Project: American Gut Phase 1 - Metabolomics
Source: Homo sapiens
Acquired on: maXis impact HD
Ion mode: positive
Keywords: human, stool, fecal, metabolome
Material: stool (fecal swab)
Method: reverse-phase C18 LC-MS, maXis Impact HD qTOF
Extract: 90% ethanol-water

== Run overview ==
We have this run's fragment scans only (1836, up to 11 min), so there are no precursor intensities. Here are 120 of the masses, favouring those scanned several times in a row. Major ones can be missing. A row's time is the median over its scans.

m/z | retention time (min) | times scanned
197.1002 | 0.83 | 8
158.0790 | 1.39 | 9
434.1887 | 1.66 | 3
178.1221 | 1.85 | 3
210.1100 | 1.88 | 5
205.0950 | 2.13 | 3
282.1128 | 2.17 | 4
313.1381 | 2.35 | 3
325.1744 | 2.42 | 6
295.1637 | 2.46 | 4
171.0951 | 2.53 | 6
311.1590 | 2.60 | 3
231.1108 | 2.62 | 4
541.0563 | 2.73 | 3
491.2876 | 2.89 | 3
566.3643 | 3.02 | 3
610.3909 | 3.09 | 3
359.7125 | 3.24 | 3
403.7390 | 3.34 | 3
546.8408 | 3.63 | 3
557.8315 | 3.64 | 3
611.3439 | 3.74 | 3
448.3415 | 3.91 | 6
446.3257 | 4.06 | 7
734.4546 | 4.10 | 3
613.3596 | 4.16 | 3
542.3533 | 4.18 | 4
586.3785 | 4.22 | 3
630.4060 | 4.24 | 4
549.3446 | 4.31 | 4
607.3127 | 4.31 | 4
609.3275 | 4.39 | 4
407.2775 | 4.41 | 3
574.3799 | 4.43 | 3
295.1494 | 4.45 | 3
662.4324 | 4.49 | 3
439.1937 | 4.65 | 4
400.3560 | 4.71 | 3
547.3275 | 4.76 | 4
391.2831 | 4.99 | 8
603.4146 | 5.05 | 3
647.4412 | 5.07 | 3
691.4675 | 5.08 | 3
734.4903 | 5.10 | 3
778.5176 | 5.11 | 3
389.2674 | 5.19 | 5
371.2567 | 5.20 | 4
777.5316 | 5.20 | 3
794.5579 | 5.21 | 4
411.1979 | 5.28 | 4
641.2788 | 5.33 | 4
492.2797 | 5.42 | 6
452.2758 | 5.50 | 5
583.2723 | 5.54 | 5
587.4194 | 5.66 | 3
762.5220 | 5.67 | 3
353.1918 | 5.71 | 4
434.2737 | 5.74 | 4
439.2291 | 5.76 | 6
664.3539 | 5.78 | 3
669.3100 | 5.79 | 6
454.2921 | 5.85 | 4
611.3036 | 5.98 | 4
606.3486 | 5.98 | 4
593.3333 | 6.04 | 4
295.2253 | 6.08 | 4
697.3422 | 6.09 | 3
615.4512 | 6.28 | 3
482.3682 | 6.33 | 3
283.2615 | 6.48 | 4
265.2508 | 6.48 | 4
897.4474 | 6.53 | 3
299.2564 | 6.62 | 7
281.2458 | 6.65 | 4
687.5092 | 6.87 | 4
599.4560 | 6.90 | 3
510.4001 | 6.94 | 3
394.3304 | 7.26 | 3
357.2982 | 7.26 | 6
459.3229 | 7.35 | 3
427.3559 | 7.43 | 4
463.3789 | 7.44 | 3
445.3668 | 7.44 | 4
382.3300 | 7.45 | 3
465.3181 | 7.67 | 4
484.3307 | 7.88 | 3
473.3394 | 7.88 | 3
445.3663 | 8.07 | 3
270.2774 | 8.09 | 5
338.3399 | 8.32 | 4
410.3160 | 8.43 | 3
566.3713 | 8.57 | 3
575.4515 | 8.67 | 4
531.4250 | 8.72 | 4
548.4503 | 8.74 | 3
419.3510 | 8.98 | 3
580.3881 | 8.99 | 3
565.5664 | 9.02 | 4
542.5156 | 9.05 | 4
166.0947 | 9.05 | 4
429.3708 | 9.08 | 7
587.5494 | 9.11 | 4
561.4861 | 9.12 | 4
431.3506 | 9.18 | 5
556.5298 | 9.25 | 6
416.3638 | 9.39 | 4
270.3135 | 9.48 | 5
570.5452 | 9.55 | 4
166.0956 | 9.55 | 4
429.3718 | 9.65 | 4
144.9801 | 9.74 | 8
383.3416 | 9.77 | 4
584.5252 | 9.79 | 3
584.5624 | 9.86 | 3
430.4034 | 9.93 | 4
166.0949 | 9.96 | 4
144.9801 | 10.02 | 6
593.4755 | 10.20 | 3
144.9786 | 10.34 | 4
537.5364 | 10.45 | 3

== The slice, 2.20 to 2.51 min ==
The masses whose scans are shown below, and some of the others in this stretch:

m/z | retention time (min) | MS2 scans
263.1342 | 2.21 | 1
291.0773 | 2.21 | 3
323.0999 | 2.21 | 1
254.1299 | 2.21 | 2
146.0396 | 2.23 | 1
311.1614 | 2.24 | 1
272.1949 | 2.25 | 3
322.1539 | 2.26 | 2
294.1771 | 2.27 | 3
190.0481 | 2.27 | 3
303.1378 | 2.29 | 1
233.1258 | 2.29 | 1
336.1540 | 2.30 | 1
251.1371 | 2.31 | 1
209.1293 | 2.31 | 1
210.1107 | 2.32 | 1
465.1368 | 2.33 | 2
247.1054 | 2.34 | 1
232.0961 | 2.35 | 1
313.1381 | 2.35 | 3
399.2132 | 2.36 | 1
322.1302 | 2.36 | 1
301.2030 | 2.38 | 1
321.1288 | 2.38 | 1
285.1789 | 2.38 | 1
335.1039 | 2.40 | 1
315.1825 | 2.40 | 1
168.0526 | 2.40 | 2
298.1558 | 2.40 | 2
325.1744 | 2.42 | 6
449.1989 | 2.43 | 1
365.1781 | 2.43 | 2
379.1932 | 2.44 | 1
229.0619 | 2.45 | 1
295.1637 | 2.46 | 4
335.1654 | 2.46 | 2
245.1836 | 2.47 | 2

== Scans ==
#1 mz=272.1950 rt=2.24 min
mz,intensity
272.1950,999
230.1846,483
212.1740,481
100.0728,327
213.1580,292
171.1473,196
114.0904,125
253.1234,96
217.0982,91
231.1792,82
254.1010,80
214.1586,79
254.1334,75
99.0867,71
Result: Tentative composition C13H26N3O3+. Confidence 0.61.
Ranked candidates for C13H25N3O3 [M+H]+:
  N-[4-[3-acetamidopropyl(acetyl)amino]butyl]acetamide, CC(=O)NCCCCN(CCCNC(C)=O)C(C)=O, p=15%
  CC(=O)NCCCNCCCCN(C(C)=O)C(C)=O (in silico), p=4%
  something else, p=81%
Assigned peaks:
  114.0904 = C6H12NO+
  171.1473 = C9H19N2O+
  212.1740 = C11H22N3O+ loss of C2H4O2
  213.1580 = C11H21N2O2+ loss of C2H5NO
  230.1846 = C11H24N3O2+ loss of C2H2O
  272.1950 = C13H26N3O3+ (precursor)

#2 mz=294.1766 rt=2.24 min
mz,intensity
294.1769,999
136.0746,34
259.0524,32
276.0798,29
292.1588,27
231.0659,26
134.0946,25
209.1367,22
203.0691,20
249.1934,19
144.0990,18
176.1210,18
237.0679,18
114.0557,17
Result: Ion formula C13H25N3NaO3+; adduct and structure open. Another ion of the same compound would help confirm this.

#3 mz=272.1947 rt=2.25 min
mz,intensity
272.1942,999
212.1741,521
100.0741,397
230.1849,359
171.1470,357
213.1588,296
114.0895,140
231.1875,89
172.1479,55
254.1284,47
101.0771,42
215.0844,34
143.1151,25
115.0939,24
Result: [M+H]+ of C13H25N3O3; best candidate, uncertain: N-[4-[3-acetamidopropyl(acetyl)amino]butyl]acetamide, CC(=O)NCCCCN(CCCNC(C)=O)C(C)=O. Confidence 0.52.
Ranked candidates for C13H25N3O3 [M+H]+:
  N-[4-[3-acetamidopropyl(acetyl)amino]butyl]acetamide, CC(=O)NCCCCN(CCCNC(C)=O)C(C)=O, p=52%
  something else, p=48%
Assigned peaks:
  100.0741 = C5H10NO+
  114.0895 = C6H12NO+
  143.1151 = C7H15N2O+
  171.1470 = C9H19N2O+
  212.1741 = C11H22N3O+ loss of C2H4O2
  213.1588 = C11H21N2O2+ loss of C2H5NO
  230.1849 = C11H24N3O2+ loss of C2H2O
  272.1942 = C13H26N3O3+ (precursor)

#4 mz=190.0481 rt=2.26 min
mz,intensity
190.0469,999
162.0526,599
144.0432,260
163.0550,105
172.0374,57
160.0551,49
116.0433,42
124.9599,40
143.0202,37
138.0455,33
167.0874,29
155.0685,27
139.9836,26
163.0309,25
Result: [M+H]+ of C10H7NO3; best candidate, uncertain: Kynurenic acid, O=C(O)c1cc(=O)c2ccccc2[nH]1. This scan alone may not settle the call. Confidence 0.54.
Ranked candidates for C10H7NO3 [M+H]+:
  Kynurenic acid, O=C(O)c1cc(=O)c2ccccc2[nH]1, p=54%
  8-hydroxy-2-quinolinecarboxylic acid, O=C(O)c1ccc2cccc(O)c2n1, p=10%
  something else, p=36%
Assigned peaks:
  144.0432 = C9H6NO+ loss of CH2O2
  162.0526 = C9H8NO2+ loss of CO
  172.0374 = C10H6NO2+ loss of H2O
  190.0469 = C10H8NO3+ (precursor)

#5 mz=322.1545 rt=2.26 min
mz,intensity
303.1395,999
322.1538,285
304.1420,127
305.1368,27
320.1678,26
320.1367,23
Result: Tentative composition C19H20N3O2+. This scan alone may not settle the call.

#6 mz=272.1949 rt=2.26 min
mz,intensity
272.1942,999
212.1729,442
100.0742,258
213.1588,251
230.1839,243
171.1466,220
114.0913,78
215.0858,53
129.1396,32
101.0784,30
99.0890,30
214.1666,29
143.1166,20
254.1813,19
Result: [M+H]+ of C13H25N3O3; best candidate, uncertain: N-[4-[3-acetamidopropyl(acetyl)amino]butyl]acetamide, CC(=O)NCCCCN(CCCNC(C)=O)C(C)=O. Confidence 0.52.
Ranked candidates for C13H25N3O3 [M+H]+:
  N-[4-[3-acetamidopropyl(acetyl)amino]butyl]acetamide, CC(=O)NCCCCN(CCCNC(C)=O)C(C)=O, p=52%
  something else, p=48%
Assigned peaks:
  99.0890 = C5H11N2+
  100.0742 = C5H10NO+
  114.0913 = C6H12NO+
  143.1166 = C7H15N2O+
  171.1466 = C9H19N2O+
  212.1729 = C11H22N3O+ loss of C2H4O2
  213.1588 = C11H21N2O2+ loss of C2H5NO
  230.1839 = C11H24N3O2+ loss of C2H2O
  254.1813 = C13H24N3O2+ loss of H2O
  272.1942 = C13H26N3O3+ (precursor)

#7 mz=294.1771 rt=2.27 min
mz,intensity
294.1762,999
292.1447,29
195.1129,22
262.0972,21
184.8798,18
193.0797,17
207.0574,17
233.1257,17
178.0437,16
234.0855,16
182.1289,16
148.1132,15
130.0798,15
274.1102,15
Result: Elutes with scan 3, and together they fit one molecule, C13H25N3O3, as [M+H]+ there and [M+Na]+ here. The ion is then C13H25N3NaO3+.

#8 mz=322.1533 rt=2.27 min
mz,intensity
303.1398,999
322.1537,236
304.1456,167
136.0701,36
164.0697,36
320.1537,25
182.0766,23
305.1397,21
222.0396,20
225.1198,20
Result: Tentative composition C19H20N3O2+. This scan alone may not settle the call.

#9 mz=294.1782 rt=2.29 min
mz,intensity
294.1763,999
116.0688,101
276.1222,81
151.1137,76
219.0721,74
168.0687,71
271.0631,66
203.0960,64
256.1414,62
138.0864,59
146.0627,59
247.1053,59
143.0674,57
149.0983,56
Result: Appears at about the same time as scan 3, and the two masses fit one molecule, C13H25N3O3, as [M+H]+ there and [M+Na]+ here. So this ion is probably C13H25N3NaO3+.

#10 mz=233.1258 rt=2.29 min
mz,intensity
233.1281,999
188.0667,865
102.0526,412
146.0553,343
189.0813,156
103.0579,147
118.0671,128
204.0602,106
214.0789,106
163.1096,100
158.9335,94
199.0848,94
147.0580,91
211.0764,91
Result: Ion formula C13H17N2O2+; adduct and structure open. This scan alone may not settle the call.

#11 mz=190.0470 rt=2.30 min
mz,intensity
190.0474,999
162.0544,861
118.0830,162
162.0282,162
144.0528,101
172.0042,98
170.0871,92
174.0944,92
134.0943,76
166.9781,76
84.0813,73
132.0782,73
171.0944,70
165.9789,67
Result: Ion C10H8NO3+, likely [M+H]+ of C10H7NO3; structure open. This scan alone may not settle the call. Confidence 0.80.
Ranked candidates for C10H7NO3 [M+H]+:
  Kynurenic acid, O=C(O)c1cc(=O)c2ccccc2[nH]1, p=12%
  something else, p=88%
Assigned peaks:
  162.0544 = C9H8NO2+ loss of CO
  190.0474 = C10H8NO3+ (precursor)

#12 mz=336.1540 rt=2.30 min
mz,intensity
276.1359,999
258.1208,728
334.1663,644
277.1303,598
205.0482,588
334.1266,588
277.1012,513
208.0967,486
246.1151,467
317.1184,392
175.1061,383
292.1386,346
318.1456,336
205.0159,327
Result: Tentative composition C16H22N3O5+. This scan alone may not settle the call.

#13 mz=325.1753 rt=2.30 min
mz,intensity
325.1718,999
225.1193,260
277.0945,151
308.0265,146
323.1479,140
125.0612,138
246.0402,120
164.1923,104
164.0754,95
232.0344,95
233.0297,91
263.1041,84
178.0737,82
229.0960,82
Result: Tentative composition C16H25N2O5+. This scan alone may not settle the call.

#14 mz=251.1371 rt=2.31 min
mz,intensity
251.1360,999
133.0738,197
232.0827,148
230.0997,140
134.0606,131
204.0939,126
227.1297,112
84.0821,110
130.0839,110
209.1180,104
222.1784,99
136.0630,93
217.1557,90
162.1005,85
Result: Tentative composition C13H19N2O3+. This scan alone may not settle the call.

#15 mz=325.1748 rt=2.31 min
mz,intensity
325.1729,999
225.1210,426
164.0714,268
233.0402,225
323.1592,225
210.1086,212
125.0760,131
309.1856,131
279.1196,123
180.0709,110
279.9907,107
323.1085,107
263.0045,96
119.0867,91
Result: Tentative composition C16H25N2O5+. This scan alone may not settle the call.

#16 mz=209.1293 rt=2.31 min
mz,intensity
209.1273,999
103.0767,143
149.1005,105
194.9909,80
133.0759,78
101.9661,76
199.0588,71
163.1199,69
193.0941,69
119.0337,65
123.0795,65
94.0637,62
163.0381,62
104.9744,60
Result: Not annotated.

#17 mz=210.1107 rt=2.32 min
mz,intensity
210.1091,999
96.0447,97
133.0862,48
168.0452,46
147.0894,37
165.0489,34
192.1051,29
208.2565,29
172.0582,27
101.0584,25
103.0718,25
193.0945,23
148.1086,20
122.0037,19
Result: Tentative composition C11H16NO3+. This scan alone may not settle the call.

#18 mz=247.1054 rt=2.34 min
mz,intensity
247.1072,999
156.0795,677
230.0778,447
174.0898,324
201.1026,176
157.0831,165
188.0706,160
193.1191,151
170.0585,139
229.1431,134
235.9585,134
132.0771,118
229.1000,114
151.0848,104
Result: Tentative composition C13H15N2O3+. Confidence 0.77.
Assigned peaks:
  151.0848 = C8H11N2O+ loss of C5H4O2
  156.0795 = C11H10N+ loss of C2H5NO3
  170.0585 = C11H8NO+ loss of C2H7NO2
  174.0898 = C11H12NO+ loss of C2H3NO2
  188.0706 = C11H10NO2+ loss of C2H5NO
  230.0778 = C13H12NO3+ loss of NH3

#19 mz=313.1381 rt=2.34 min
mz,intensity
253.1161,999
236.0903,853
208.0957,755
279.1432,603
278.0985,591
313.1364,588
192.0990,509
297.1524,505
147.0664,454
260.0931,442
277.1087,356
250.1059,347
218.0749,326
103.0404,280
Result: Ion C14H21N2O6+, likely [M+NH4]+ of C14H17NO6; structure open. This scan alone may not settle the call. Confidence 0.76.
Assigned peaks:
  192.0990 = C11H14NO2+
  208.0957 = C11H14NO3+
  236.0903 = C12H14NO4+ loss of C2H7NO2
  250.1059 = C13H16NO4+ loss of CH5NO2
  253.1161 = C12H17N2O4+ loss of C2H4O2
  278.0985 = C14H16NO5+ loss of H2O + NH3
  313.1364 = C14H21N2O6+ (precursor)

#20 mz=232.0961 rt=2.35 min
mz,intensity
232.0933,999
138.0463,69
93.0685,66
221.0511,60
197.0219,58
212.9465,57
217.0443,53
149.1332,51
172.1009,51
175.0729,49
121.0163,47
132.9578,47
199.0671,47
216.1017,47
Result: Ion formula C13H14NO3+; adduct and structure open. This scan alone may not settle the call.

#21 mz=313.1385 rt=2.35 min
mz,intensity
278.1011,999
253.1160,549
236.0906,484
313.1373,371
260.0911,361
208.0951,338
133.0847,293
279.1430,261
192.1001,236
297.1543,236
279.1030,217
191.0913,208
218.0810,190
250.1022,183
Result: Ion C14H21N2O6+, likely [M+NH4]+ of C14H17NO6; structure open. This scan alone may not settle the call. Confidence 0.70.
Assigned peaks:
  133.0847 = C6H13O3+
  191.0913 = C8H15O5+
  192.1001 = C11H14NO2+
  208.0951 = C11H14NO3+
  218.0810 = C12H12NO3+
  236.0906 = C12H14NO4+ loss of C2H7NO2
  253.1160 = C12H17N2O4+ loss of C2H4O2
  260.0911 = C14H14NO4+ loss of 2 H2O + NH3
  278.1011 = C14H16NO5+ loss of H2O + NH3
  313.1373 = C14H21N2O6+ (precursor)

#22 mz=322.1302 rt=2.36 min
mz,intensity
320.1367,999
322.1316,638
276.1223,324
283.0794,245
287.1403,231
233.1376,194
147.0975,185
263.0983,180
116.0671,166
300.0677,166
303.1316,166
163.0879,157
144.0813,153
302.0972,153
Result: Ion formula C17H16N5O2+; adduct and structure open. This scan alone may not settle the call.

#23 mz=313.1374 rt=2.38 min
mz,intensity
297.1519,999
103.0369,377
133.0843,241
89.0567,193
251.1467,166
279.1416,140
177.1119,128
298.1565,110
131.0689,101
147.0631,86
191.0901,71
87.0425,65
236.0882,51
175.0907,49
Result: Low-mass fragments fit 103.0369 C4H7O3+, 87.0425 C4H7O2+.

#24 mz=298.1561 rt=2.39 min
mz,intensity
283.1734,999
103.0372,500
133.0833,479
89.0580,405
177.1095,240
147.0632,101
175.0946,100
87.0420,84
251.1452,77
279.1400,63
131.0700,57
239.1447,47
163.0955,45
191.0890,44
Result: Low-mass fragments fit 103.0372 C4H7O3+, 89.0580 C4H9O2+, 87.0420 C4H7O2+.

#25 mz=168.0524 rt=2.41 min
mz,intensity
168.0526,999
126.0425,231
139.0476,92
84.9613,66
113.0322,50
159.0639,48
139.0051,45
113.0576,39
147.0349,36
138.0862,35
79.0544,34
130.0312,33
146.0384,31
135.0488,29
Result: Low-mass fragments fit 113.0322 C4H5N2O2+.

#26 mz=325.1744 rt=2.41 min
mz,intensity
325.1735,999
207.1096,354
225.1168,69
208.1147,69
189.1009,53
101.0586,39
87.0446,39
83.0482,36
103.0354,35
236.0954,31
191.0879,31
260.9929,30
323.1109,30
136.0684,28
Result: Ion C16H25N2O5+, likely [M+H]+ of C16H24N2O5; structure open. This scan alone may not settle the call. Confidence 0.72.
Assigned peaks:
  83.0482 = C5H7O+
  87.0446 = C4H7O2+
  101.0586 = C5H9O2+
  189.1009 = C11H13N2O+
  191.0879 = C8H15O5+
  207.1096 = C11H15N2O2+
  325.1735 = C16H25N2O5+ (precursor)

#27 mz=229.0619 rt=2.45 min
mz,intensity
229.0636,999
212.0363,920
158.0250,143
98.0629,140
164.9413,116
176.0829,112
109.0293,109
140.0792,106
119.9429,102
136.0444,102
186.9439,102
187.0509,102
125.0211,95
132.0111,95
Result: Neutral losses: C2H2O to 187.0509. Ranked ion formulas (unconfirmed): C9H13N2O3S+ 0.24.

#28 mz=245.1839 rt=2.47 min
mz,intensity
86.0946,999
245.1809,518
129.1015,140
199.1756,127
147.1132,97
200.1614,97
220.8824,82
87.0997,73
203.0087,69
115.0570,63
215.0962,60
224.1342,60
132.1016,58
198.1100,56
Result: Ion C12H25N2O3+, likely [M+H]+ of C12H24N2O3; structure open. Confidence 0.91. Likely class: Carboxylic acids and derivatives.
Ranked candidates for C12H24N2O3 [M+H]+:
  Leucylleucine, CC(C)CC(N)C(=O)NC(CC(C)C)C(=O)O, p=26%
  H-Leu-Ile-OH, CCC(C)C(NC(=O)C(N)CC(C)C)C(=O)O, p=7%
  something else, p=67%
Assigned peaks:
  86.0946 = C5H12N+
  129.1015 = C6H13N2O+
  132.1016 = C6H14NO2+
  200.1614 = C11H22NO2+ loss of CH3NO
  245.1809 = C12H25N2O3+ (precursor)

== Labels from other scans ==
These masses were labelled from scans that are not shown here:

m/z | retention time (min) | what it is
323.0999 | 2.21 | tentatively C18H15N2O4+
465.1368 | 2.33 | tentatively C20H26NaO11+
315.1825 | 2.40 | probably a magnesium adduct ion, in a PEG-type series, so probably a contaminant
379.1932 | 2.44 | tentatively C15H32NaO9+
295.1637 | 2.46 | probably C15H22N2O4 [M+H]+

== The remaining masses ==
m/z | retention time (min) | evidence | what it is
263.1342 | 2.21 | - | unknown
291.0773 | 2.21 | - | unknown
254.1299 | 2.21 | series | probably a PEG-type polymer or detergent, in a series 44.026 Da apart in neutral mass
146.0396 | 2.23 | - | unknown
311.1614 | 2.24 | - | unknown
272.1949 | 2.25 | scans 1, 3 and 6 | tentatively N-[4-[3-acetamidopropyl(acetyl)amino]butyl]acetamide, C13H25N3O3 [M+H]+
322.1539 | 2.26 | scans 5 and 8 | tentatively C19H20N3O2+
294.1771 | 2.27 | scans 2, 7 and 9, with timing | probably [M+Na]+ of the molecule that gives 272.1949 (C13H25N3O3)
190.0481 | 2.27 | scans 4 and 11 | tentatively Kynurenic acid, C10H7NO3 [M+H]+
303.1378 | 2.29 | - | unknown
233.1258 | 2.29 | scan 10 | probably C13H17N2O2+
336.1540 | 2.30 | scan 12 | tentatively C16H22N3O5+
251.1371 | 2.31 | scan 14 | tentatively C13H19N2O3+
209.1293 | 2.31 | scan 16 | unknown
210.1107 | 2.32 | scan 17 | tentatively C11H16NO3+
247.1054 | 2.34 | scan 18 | tentatively C13H15N2O3+
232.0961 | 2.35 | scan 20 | probably C13H14NO3+
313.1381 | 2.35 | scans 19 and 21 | probably C14H17NO6 [M+NH4]+
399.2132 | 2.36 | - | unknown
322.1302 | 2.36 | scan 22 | probably C17H16N5O2+
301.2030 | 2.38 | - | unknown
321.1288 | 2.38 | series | probably a PEG-type polymer or detergent, in a series 44.026 Da apart in neutral mass
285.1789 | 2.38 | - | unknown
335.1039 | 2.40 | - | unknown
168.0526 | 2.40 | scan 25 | unknown
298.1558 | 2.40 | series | probably a PEG-type polymer or detergent, in a series 44.026 Da apart in neutral mass
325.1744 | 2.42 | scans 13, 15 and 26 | probably C16H24N2O5 [M+H]+
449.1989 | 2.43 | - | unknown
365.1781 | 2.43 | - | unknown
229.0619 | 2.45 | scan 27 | unknown
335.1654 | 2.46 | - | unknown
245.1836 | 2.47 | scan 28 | probably C12H24N2O3 [M+H]+

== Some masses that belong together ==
- At 2.25 min, 2 masses probably come from one molecule, tentatively N-[4-[3-acetamidopropyl(acetyl)amino]butyl]acetamide (C13H25N3O3): 272.1949 [M+H]+ and 294.1771 [M+Na]+.